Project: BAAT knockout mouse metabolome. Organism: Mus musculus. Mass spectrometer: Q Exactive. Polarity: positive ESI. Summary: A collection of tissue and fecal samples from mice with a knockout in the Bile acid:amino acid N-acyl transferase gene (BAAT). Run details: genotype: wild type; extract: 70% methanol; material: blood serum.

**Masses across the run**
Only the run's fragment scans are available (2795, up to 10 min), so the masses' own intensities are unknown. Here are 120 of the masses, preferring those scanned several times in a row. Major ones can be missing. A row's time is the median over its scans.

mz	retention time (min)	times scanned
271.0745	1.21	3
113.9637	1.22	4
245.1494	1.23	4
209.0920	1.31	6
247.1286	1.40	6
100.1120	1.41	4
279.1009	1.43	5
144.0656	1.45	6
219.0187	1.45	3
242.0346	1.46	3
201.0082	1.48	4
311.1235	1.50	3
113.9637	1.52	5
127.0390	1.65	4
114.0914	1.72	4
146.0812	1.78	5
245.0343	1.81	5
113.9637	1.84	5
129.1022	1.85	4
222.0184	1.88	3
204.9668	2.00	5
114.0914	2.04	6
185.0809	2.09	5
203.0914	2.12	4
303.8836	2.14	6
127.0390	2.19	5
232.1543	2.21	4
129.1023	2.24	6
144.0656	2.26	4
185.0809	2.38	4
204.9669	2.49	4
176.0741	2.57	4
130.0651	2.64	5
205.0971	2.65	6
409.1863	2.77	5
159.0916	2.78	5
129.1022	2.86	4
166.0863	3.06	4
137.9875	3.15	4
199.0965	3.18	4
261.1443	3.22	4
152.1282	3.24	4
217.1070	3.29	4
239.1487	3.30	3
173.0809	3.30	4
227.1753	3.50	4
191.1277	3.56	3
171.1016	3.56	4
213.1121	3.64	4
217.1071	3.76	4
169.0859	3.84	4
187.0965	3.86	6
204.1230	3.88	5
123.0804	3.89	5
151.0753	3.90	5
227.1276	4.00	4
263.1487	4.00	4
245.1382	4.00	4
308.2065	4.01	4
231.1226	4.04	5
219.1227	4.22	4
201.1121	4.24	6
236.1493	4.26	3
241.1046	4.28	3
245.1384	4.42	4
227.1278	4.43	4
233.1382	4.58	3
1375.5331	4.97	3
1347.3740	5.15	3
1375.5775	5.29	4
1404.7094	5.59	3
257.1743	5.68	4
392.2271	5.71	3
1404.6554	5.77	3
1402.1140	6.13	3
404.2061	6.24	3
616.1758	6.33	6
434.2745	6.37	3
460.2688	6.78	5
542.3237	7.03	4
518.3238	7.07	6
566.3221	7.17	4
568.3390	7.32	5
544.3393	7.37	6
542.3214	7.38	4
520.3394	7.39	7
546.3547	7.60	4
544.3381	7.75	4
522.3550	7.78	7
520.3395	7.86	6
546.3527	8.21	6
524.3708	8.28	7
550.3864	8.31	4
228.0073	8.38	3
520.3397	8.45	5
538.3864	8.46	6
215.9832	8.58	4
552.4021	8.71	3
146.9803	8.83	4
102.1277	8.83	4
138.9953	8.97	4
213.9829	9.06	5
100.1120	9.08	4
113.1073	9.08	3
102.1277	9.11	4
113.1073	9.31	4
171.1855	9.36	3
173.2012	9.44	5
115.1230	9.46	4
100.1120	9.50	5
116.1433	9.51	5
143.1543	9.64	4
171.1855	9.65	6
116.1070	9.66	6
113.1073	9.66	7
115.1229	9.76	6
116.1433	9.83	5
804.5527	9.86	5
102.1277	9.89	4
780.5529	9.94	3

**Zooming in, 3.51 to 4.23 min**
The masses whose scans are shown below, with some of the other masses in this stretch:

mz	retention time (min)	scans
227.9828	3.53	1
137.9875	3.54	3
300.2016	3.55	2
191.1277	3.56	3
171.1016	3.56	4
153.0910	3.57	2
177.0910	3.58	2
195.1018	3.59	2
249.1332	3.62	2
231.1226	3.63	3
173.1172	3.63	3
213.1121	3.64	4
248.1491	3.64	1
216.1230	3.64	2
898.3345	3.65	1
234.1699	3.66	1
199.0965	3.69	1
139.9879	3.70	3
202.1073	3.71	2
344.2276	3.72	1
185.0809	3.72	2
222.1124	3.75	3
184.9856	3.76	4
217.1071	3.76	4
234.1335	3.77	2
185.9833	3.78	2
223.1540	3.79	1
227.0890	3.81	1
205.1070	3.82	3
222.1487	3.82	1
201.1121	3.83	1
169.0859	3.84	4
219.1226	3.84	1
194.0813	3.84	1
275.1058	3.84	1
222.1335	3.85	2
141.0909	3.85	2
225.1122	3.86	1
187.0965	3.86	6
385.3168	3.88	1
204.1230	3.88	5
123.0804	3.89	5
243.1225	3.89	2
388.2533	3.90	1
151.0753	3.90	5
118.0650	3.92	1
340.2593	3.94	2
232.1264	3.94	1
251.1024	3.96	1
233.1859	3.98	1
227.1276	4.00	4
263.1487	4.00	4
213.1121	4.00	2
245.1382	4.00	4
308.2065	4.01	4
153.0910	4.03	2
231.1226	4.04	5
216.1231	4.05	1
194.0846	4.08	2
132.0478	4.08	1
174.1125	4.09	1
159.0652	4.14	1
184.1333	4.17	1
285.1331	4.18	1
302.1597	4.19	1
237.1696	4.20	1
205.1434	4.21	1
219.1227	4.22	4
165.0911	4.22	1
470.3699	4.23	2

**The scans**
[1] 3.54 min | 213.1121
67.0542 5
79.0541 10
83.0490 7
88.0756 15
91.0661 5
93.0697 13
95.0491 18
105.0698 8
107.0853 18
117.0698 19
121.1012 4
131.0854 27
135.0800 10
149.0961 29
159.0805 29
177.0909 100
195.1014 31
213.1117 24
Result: The ion is C11H17O4+. Confidence 1.00.
Fragment ions: 67.0542 C5H7+; 79.0541 C6H7+; 83.0490 C5H7O+; 93.0697 C7H9+; 95.0491 C6H7O+; 105.0698 C8H9+; 107.0853 C8H11+; 117.0698 C9H9+; 131.0854 C10H11+; 135.0800 C9H11O+; 149.0961 C10H13O+; 159.0805 C11H11O+; 177.0909 C11H13O2+; 195.1014 C11H15O3+; 213.1117 C11H17O4+ (precursor)

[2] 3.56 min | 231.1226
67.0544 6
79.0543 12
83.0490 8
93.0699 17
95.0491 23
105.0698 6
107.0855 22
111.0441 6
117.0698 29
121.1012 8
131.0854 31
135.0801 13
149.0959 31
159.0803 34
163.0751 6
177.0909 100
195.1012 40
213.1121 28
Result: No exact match. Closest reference: Hydroxysebacic acid, O=C(O)CCCCCCC(O)CC(=O)O ([M+H]+ 219.1227), shifted by +12.0000 (+C). (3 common, 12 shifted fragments) That gives C11H18O5 ([M+H]+). The formula is firmer than the structure.
Fragment ions: 67.0544 C5H7+; 79.0543 C6H7+; 83.0490 C5H7O+; 93.0699 C7H9+; 95.0491 C6H7O+; 105.0698 C8H9+; 107.0855 C8H11+; 111.0441 C6H7O2+; 121.1012 C9H13+; 131.0854 C10H11+; 135.0801 C9H11O+; 149.0959 C10H13O+; 159.0803 C11H11O+; 177.0909 C11H13O2+; 195.1012 C11H15O3+; 213.1121 C11H17O4+

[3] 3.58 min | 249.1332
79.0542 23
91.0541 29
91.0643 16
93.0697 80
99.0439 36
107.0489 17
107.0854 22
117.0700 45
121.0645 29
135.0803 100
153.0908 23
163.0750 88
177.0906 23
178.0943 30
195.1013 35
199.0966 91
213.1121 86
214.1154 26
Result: C11H21O6+; most likely C11H20O6 as [M+H]+. No structure assigned. Confidence 0.97.
Fragment ions: 79.0542 C6H7+; 91.0541 C7H7+; 93.0697 C7H9+; 99.0439 C5H7O2+; 107.0489 C7H7O+; 107.0854 C8H11+; 117.0700 C9H9+; 121.0645 C8H9O+; 135.0803 C9H11O+; 153.0908 C9H13O2+; 163.0750 C10H11O2+; 177.0906 C11H13O2+; 195.1013 C11H15O3+; 199.0966 C10H15O4+; 213.1121 C11H17O4+

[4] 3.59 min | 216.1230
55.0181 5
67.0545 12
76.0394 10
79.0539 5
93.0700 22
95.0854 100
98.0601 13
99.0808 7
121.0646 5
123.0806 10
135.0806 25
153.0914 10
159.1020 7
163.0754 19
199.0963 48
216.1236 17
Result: The ion is C10H18NO4+. Confidence 1.00. Class: Carboxylic acids and derivatives.
Fragment ions: 55.0181 C3H3O+; 67.0545 C5H7+; 76.0394 C2H6NO2+; 79.0539 C6H7+; 93.0700 C7H9+; 95.0854 C7H11+; 98.0601 C5H8NO+; 99.0808 C6H11O+; 121.0646 C8H9O+; 123.0806 C8H11O+; 135.0806 C9H11O+; 153.0914 C9H13O2+; 159.1020 C8H15O3+; 163.0754 C10H11O2+; 199.0963 C10H15O4+; 216.1236 C10H18NO4+ (precursor)

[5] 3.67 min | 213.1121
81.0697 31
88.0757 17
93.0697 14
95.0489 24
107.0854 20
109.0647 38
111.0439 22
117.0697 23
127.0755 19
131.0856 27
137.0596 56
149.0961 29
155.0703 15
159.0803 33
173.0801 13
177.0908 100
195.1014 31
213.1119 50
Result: Comes out with scan 2, and together they fit one molecule, C11H18O5, as [M+H]+ there and [M+H-H2O]+ here. The ion is then C11H17O4+.
Fragment ions: 81.0697 C6H9+; 93.0697 C7H9+; 95.0489 C6H7O+; 107.0854 C8H11+; 109.0647 C7H9O+; 111.0439 C6H7O2+; 117.0697 C9H9+; 127.0755 C7H11O2+; 131.0856 C10H11+; 137.0596 C8H9O2+; 149.0961 C10H13O+; 155.0703 C8H11O3+; 159.0803 C11H11O+; 173.0801 C8H13O4+; 177.0908 C11H13O2+; 195.1014 C11H15O3+; 213.1119 C11H17O4+ (precursor)

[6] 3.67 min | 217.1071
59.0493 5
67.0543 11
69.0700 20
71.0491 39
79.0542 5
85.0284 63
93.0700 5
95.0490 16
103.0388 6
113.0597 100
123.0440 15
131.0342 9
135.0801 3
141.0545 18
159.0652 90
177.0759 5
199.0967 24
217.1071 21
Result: Ion formula probably C10H17O5+. Confidence 0.62.
Fragment ions: 59.0493 C3H7O+; 67.0543 C5H7+; 69.0700 C5H9+; 71.0491 C4H7O+; 79.0542 C6H7+; 85.0284 C4H5O2+; 93.0700 C7H9+; 95.0490 C6H7O+; 103.0388 C4H7O3+; 113.0597 C6H9O2+; 123.0440 C7H7O2+; 131.0342 C5H7O4+; 141.0545 C7H9O3+; 159.0652 C7H11O4+; 177.0759 C7H13O5+; 199.0967 C10H15O4+; 217.1071 C10H17O5+ (precursor)

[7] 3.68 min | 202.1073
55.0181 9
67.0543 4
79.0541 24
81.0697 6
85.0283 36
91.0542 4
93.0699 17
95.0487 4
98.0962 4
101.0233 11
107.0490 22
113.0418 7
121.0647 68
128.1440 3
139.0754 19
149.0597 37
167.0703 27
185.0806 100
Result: The ion is C9H16NO4+. Confidence 1.00.
Fragment ions: 55.0181 C3H3O+; 79.0541 C6H7+; 81.0697 C6H9+; 85.0283 C4H5O2+; 93.0699 C7H9+; 101.0233 C4H5O3+; 107.0490 C7H7O+; 121.0647 C8H9O+; 139.0754 C8H11O2+; 149.0597 C9H9O2+; 167.0703 C9H11O3+; 185.0806 C9H13O4+

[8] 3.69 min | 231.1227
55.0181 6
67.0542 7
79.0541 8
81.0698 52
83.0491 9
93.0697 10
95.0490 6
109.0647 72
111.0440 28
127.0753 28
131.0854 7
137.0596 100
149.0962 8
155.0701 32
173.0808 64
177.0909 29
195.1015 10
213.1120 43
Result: Ion formula probably C11H19O5+. Confidence 0.82.
Fragment ions: 55.0181 C3H3O+; 67.0542 C5H7+; 79.0541 C6H7+; 81.0698 C6H9+; 83.0491 C5H7O+; 93.0697 C7H9+; 95.0490 C6H7O+; 109.0647 C7H9O+; 111.0440 C6H7O2+; 127.0753 C7H11O2+; 131.0854 C10H11+; 137.0596 C8H9O2+; 149.0962 C10H13O+; 155.0701 C8H11O3+; 173.0808 C8H13O4+; 177.0909 C11H13O2+; 195.1015 C11H15O3+; 213.1120 C11H17O4+

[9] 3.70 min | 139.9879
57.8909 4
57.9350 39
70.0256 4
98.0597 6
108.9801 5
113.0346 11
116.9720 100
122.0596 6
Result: Reads as inorganic or metal-containing ion. This scan alone may not settle the call. Confidence 0.78.

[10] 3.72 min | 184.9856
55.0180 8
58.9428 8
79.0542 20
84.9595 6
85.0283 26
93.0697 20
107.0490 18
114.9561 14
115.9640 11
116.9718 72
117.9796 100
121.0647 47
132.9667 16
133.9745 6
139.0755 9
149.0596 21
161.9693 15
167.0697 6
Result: Reads as inorganic or metal-containing ion. This scan alone may not settle the call. Confidence 0.78.

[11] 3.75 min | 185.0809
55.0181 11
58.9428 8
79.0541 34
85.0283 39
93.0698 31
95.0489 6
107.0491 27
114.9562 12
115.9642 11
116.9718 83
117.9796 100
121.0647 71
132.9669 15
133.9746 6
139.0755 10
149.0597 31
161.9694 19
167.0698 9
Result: The ion is C9H13O4+. This scan alone may not settle the call. Confidence 0.96.
Fragment ions: 55.0181 C3H3O+; 79.0541 C6H7+; 85.0283 C4H5O2+; 93.0698 C7H9+; 95.0489 C6H7O+; 107.0491 C7H7O+; 121.0647 C8H9O+; 139.0755 C8H11O2+; 149.0597 C9H9O2+; 167.0698 C9H11O3+

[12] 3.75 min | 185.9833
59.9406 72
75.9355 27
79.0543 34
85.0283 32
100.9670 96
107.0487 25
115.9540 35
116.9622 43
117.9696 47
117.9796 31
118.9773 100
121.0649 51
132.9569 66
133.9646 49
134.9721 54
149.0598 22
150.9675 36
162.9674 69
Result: Reads as inorganic or metal-containing ion. Confidence 0.80.

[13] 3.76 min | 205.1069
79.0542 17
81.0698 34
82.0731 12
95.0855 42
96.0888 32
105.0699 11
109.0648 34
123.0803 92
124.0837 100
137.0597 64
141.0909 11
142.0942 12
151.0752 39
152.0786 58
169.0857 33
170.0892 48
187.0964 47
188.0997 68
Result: C9H17O5+; most likely C9H16O5 as [M+H]+. No structure assigned. Confidence 0.98.
Ranked candidates for C9H16O5 [M+H]+: 14% 4-hydroxynonanedioic acid, O=C(O)CCCCC(O)CCC(=O)O; 3% 3-hydroxynonanedioic acid, O=C(O)CCCCCC(O)CC(=O)O (in silico); 83% not listed
Fragment ions: 79.0542 C6H7+; 81.0698 C6H9+; 95.0855 C7H11+; 105.0699 C8H9+; 109.0648 C7H9O+; 123.0803 C8H11O+; 137.0597 C8H9O2+; 141.0909 C8H13O2+; 151.0752 C9H11O2+; 169.0857 C9H13O3+; 187.0964 C9H15O4+

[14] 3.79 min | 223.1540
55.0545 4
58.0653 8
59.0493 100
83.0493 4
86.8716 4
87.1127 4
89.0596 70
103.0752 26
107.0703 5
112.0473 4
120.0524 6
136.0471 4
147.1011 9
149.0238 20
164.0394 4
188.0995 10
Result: Likely Tetraglyme, COCCOCCOCCOCCOC or a close isomer (C10H22O5, [M+H]+). Confidence 0.70. Class: Organooxygen compounds.
Ranked candidates for C10H22O5 [M+H]+: 38% Tetraglyme, COCCOCCOCCOCCOC; 4% CC(O)COC(C)COCCOCCO (in silico); 58% not listed
Fragment ions: 59.0493 C3H7O+; 83.0493 C5H7O+; 89.0596 C4H9O2+; 103.0752 C5H11O2+; 107.0703 C4H11O3+; 147.1011 C7H15O3+

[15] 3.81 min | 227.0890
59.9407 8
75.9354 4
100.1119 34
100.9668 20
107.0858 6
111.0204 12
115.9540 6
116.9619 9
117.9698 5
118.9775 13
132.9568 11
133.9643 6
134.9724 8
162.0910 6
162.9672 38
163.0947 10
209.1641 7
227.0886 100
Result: Appears at about the same time as scan 13, and the two masses fit one molecule, C9H16O5, as [M+H]+ there and [M+Na]+ here. So this ion is probably C9H16NaO5+.

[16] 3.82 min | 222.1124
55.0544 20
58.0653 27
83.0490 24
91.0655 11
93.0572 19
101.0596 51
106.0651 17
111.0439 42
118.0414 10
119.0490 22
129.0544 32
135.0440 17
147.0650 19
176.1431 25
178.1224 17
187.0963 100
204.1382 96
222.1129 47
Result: Ion formula probably C12H16NO3+. Confidence 0.82.
Fragment ions: 55.0544 C4H7+; 58.0653 C3H8N+; 83.0490 C5H7O+; 93.0572 C6H7N+•; 101.0596 C5H9O2+; 106.0651 C7H8N+; 111.0439 C6H7O2+; 119.0490 C8H7O+; 129.0544 C6H9O3+; 135.0440 C8H7O2+; 178.1224 C11H16NO+; 222.1129 C12H16NO3+ (precursor)

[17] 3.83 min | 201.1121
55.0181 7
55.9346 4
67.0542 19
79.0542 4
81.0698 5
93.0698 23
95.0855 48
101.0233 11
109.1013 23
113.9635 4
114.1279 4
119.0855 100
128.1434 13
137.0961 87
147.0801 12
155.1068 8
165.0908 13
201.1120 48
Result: C10H17O4+; most likely C10H16O4 as [M+H]+. No structure assigned. Confidence 0.83.
Fragment ions: 55.0181 C3H3O+; 67.0542 C5H7+; 81.0698 C6H9+; 93.0698 C7H9+; 95.0855 C7H11+; 101.0233 C4H5O3+; 109.1013 C8H13+; 119.0855 C9H11+; 137.0961 C9H13O+; 147.0801 C10H11O+; 155.1068 C9H15O2+; 165.0908 C10H13O2+; 201.1120 C10H17O4+ (precursor)

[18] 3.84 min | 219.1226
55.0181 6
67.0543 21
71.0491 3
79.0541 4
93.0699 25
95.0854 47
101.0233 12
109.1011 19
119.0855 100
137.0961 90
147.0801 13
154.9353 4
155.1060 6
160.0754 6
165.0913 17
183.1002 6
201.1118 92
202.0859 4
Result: [M+H]+ of C10H18O5; a weak lead is 4-hydroxydecanedioic acid, O=C(O)CCCCCC(O)CCC(=O)O or something close to it. Confidence 0.69. Class: Hydroxy acids and derivatives.
Fragment ions: 55.0181 C3H3O+; 67.0543 C5H7+; 93.0699 C7H9+; 95.0854 C7H11+; 101.0233 C4H5O3+; 109.1011 C8H13+; 119.0855 C9H11+; 137.0961 C9H13O+; 147.0801 C10H11O+; 155.1060 C9H15O2+; 165.0913 C10H13O2+; 201.1118 C10H17O4+

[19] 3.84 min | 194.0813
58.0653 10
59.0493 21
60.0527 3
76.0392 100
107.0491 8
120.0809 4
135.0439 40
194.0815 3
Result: [M+H]+ of C10H11NO3, probably Phenylacetylglycine, O=C(O)CNC(=O)Cc1ccccc1. Confidence 0.86.
Ranked candidates for C10H11NO3 [M+H]+: 86% Phenylacetylglycine, O=C(O)CNC(=O)Cc1ccccc1; 14% not listed
Fragment ions: 58.0653 C3H8N+; 59.0493 C3H7O+; 76.0392 C2H6NO2+; 107.0491 C7H7O+; 135.0439 C8H7O2+; 194.0815 C10H12NO3+ (precursor)

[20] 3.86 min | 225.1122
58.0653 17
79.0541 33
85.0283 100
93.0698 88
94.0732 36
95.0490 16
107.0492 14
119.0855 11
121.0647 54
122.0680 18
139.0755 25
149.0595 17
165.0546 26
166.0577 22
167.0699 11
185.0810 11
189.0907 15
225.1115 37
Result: C12H17O4+; most likely C12H16O4 as [M+H]+. No structure assigned. Confidence 0.73.
Fragment ions: 79.0541 C6H7+; 85.0283 C4H5O2+; 93.0698 C7H9+; 95.0490 C6H7O+; 107.0492 C7H7O+; 119.0855 C9H11+; 121.0647 C8H9O+; 139.0755 C8H11O2+; 149.0595 C9H9O2+; 165.0546 C9H9O3+; 167.0699 C9H11O3+; 185.0810 C9H13O4+; 189.0907 C12H13O2+; 225.1115 C12H17O4+ (precursor)

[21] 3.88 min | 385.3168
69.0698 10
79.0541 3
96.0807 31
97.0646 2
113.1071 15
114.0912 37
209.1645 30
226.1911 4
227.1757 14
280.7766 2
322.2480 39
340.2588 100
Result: Neutral losses: C2H7N to 340.2588. Candidate ion formulas, none certain: C20H41N4O3+ 0.78. If right, neutral C20H40N4O3, [M+H]+. Under C20H41N4O3+: peaks explained: 340.2588 C18H34N3O3+, 322.2480 C18H32N3O2+, 227.1757 C12H23N2O2+, 226.1911 C12H24N3O+, 209.1645 C12H21N2O+, 114.0912 C6H12NO+, 113.1071 C6H13N2+, 96.0807 C6H10N+, 69.0698 C5H9+.

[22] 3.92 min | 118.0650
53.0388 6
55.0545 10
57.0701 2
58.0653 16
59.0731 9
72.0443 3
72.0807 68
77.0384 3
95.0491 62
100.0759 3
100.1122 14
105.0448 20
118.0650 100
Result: The ion is C8H8N+.

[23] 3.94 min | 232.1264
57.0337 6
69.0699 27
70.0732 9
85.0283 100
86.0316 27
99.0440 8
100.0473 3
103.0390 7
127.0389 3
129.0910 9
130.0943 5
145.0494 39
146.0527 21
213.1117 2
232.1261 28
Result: The ion is C11H19O5+. What was isolated is the M+1 isotope of that ion. Confidence 0.96.

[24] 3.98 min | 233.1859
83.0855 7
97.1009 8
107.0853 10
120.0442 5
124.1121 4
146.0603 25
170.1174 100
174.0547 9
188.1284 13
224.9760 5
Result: Ion formula probably C11H25N2O3+. Confidence 0.89.
Ranked candidates for C11H21NO3 [M+NH4]+: 9% ethyl 9-amino-9-oxononanoate, CCOC(=O)CCCCCCCC(N)=O; 3% CN(C)C(=O)CCCCCCCC(=O)O (in silico); 88% not listed
Fragment ions: 83.0855 C6H11+; 97.1009 C7H13+; 107.0853 C8H11+; 124.1121 C8H14N+; 170.1174 C9H16NO2+; 188.1284 C9H18NO3+

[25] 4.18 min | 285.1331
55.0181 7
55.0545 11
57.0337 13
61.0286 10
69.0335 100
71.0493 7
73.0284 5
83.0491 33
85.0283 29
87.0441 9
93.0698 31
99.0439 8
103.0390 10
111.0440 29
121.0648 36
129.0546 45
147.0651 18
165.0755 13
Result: C14H21O6+; most likely C14H20O6 as [M+H]+. No structure assigned. Confidence 0.99.
Ranked candidates for C14H20O6 [M+H]+: 11% Cc1ccc(C2OCC(O)C(C(O)C(O)CO)O2)cc1; 9% Cc1ccc(C2OC(CO)C(O)C(C(O)CO)O2)cc1; 6% OCC(O)C1OCc2ccccc2COC1C(O)CO; 74% not listed
Fragment ions: 55.0181 C3H3O+; 55.0545 C4H7+; 57.0337 C3H5O+; 61.0286 C2H5O2+; 69.0335 C4H5O+; 71.0493 C4H7O+; 73.0284 C3H5O2+; 83.0491 C5H7O+; 85.0283 C4H5O2+; 87.0441 C4H7O2+; 93.0698 C7H9+; 99.0439 C5H7O2+; 103.0390 C4H7O3+; 111.0440 C6H7O2+; 121.0648 C8H9O+; 129.0546 C6H9O3+; 147.0651 C6H11O4+; 165.0755 C6H13O5+

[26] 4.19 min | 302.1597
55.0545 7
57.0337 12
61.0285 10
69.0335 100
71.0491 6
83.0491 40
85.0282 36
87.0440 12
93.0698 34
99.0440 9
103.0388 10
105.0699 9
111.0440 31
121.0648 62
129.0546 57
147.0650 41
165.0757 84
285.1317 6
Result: Appears at about the same time as scan 25, and together they fit one molecule, C14H20O6, as [M+H]+ there and [M+NH4]+ here. The ion is then C14H24NO6+.
Ranked candidates for C14H20O6 [M+NH4]+: 17% Cc1ccc(C2OC(CO)C(O)C(C(O)CO)O2)cc1; 12% Cc1ccc(C2OCC(O)C(C(O)C(O)CO)O2)cc1; 71% not listed
Fragment ions: 55.0545 C4H7+; 57.0337 C3H5O+; 61.0285 C2H5O2+; 69.0335 C4H5O+; 71.0491 C4H7O+; 83.0491 C5H7O+; 85.0282 C4H5O2+; 87.0440 C4H7O2+; 93.0698 C7H9+; 99.0440 C5H7O2+; 103.0388 C4H7O3+; 105.0699 C8H9+; 111.0440 C6H7O2+; 121.0648 C8H9O+; 129.0546 C6H9O3+; 147.0650 C6H11O4+; 165.0757 C6H13O5+

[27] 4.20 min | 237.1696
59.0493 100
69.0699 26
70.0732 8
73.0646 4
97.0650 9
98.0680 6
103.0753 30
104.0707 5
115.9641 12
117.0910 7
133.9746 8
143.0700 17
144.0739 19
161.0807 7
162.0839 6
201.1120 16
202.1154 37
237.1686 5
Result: C11H25O5+; most likely C11H24O5 as [M+H]+. No structure assigned. Confidence 0.96. Class: Organooxygen compounds.
Ranked candidates for C11H24O5 [M+H]+: 8% COCCOCCCOCCOCCOC (in silico); 3% COCCOCCOCC(C)OCCOC (in silico); 89% not listed
Fragment ions: 59.0493 C3H7O+; 69.0699 C5H9+; 73.0646 C4H9O+; 97.0650 C6H9O+; 103.0753 C5H11O2+; 117.0910 C6H13O2+; 237.1686 C11H25O5+ (precursor)

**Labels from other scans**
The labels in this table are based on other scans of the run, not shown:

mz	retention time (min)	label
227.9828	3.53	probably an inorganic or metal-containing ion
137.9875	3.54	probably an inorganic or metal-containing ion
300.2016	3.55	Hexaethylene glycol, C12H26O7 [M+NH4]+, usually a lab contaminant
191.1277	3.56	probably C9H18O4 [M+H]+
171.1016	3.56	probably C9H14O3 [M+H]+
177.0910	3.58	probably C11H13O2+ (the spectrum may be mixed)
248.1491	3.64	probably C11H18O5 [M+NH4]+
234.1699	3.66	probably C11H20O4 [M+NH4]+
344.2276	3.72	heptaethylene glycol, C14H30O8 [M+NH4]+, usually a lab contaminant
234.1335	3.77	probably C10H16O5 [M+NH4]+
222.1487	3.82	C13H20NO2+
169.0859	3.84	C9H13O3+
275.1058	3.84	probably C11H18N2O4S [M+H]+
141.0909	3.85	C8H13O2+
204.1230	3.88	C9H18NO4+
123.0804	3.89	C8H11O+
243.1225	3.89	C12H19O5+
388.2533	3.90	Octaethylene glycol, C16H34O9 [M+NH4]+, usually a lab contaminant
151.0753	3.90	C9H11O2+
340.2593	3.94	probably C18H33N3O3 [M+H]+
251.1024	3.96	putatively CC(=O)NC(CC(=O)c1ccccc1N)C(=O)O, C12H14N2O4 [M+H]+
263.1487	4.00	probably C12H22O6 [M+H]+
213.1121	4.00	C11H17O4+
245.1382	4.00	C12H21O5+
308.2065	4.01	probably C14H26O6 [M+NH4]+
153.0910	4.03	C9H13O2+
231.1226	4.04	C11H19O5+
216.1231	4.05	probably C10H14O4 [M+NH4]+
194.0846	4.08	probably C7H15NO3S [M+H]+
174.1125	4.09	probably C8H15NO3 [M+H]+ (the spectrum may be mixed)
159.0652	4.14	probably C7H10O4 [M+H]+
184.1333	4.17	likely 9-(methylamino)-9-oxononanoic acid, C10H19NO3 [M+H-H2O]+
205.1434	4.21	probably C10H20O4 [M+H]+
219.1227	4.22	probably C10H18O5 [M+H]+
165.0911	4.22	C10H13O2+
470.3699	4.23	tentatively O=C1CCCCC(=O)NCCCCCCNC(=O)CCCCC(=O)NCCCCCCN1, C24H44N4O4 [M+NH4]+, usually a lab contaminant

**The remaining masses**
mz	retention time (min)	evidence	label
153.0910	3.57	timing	probably [M+H-H2O]+ of the molecule that gives 171.1016 (C9H14O3)
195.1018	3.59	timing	probably [M+H-2H2O]+ of the molecule that gives 248.1491 (C11H18O5)
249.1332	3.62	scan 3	probably C11H20O6 [M+H]+
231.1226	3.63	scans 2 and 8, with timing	probably [M+H]+ of the molecule that gives 248.1491 (C11H18O5)
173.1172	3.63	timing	probably [M+H-H2O]+ of the molecule that gives 191.1277 (C9H18O4)
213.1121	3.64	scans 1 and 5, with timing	probably [M+H-H2O]+ of the molecule that gives 248.1491 (C11H18O5)
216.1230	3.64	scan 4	C10H18NO4+
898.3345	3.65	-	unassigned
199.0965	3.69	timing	probably [M+H-H2O]+ of the molecule that gives 234.1335 (C10H16O5)
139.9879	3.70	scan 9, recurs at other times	probably an inorganic or metal-containing ion (perhaps background, or a peak's tail)
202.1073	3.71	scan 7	C9H16NO4+
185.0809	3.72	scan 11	probably C9H13O4+
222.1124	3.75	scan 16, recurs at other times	tentatively C12H16NO3+ (perhaps background, or a peak's tail)
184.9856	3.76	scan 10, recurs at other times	probably an inorganic or metal-containing ion (perhaps background, or a peak's tail)
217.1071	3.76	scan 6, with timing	probably [M+H]+ of the molecule that gives 234.1335 (C10H16O5)
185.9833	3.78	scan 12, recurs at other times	probably an inorganic or metal-containing ion (perhaps background, or a peak's tail)
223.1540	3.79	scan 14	likely Tetraglyme or an isomer, C10H22O5 [M+H]+, usually a lab contaminant
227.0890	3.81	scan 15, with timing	probably [M+Na]+ of the molecule that gives 205.1070 (C9H16O5)
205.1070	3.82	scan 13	probably C9H16O5 [M+H]+
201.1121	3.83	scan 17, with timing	probably [M+H-H2O]+ of the molecule that gives 219.1226 (tentatively 4-hydroxydecanedioic acid or an isomer)
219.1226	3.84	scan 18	tentatively 4-hydroxydecanedioic acid or an isomer, C10H18O5 [M+H]+
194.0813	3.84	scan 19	likely Phenylacetylglycine, C10H11NO3 [M+H]+
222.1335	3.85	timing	probably [M+NH4]+ of the molecule that gives 205.1070 (C9H16O5)
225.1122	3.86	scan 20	probably C12H16O4 [M+H]+
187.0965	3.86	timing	probably [M+H-H2O]+ of the molecule that gives 205.1070 (C9H16O5)
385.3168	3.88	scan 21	unassigned
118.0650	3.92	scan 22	probably C8H8N+
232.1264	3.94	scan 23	perhaps an isotope peak of C11H19O5+
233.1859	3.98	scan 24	tentatively C11H25N2O3+
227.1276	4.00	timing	probably [M+H-2H2O]+ of the molecule that gives 263.1487 (C12H22O6)
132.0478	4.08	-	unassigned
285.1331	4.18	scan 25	probably C14H20O6 [M+H]+
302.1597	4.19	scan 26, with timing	probably [M+NH4]+ of the molecule that gives 285.1331 (C14H20O6)
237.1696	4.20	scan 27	probably C11H24O5 [M+H]+

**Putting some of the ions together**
- At 3.56 min, 2 masses probably come from one molecule, C9H18O4: 191.1277 [M+H]+ and 173.1172 [M+H-H2O]+.
- At 3.56 min, 2 masses probably come from one molecule, C9H14O3: 171.1016 [M+H]+ and 153.0910 [M+H-H2O]+.
- At 3.64 min, 4 masses probably come from one molecule, C11H18O5: 248.1491 [M+NH4]+, 231.1226 [M+H]+, 213.1121 [M+H-H2O]+ and 195.1018 [M+H-2H2O]+.
- At 3.77 min, 3 masses probably come from one molecule, C10H16O5: 234.1335 [M+NH4]+, 217.1071 [M+H]+ and 199.0965 [M+H-H2O]+.
- At 3.82 min, 4 masses probably come from one molecule, C9H16O5: 205.1070 [M+H]+, 227.0890 [M+Na]+, 222.1335 [M+NH4]+ and 187.0965 [M+H-H2O]+.
- At 3.84 min, 2 masses probably come from one molecule, tentatively 4-hydroxydecanedioic acid or an isomer (C10H18O5): 219.1226 [M+H]+ and 201.1121 [M+H-H2O]+.
- At 4.00 min, 2 masses probably come from one molecule, C12H22O6: 263.1487 [M+H]+ and 227.1276 [M+H-2H2O]+.
- At 4.18 min, 2 masses probably come from one molecule, C14H20O6: 285.1331 [M+H]+ and 302.1597 [M+NH4]+.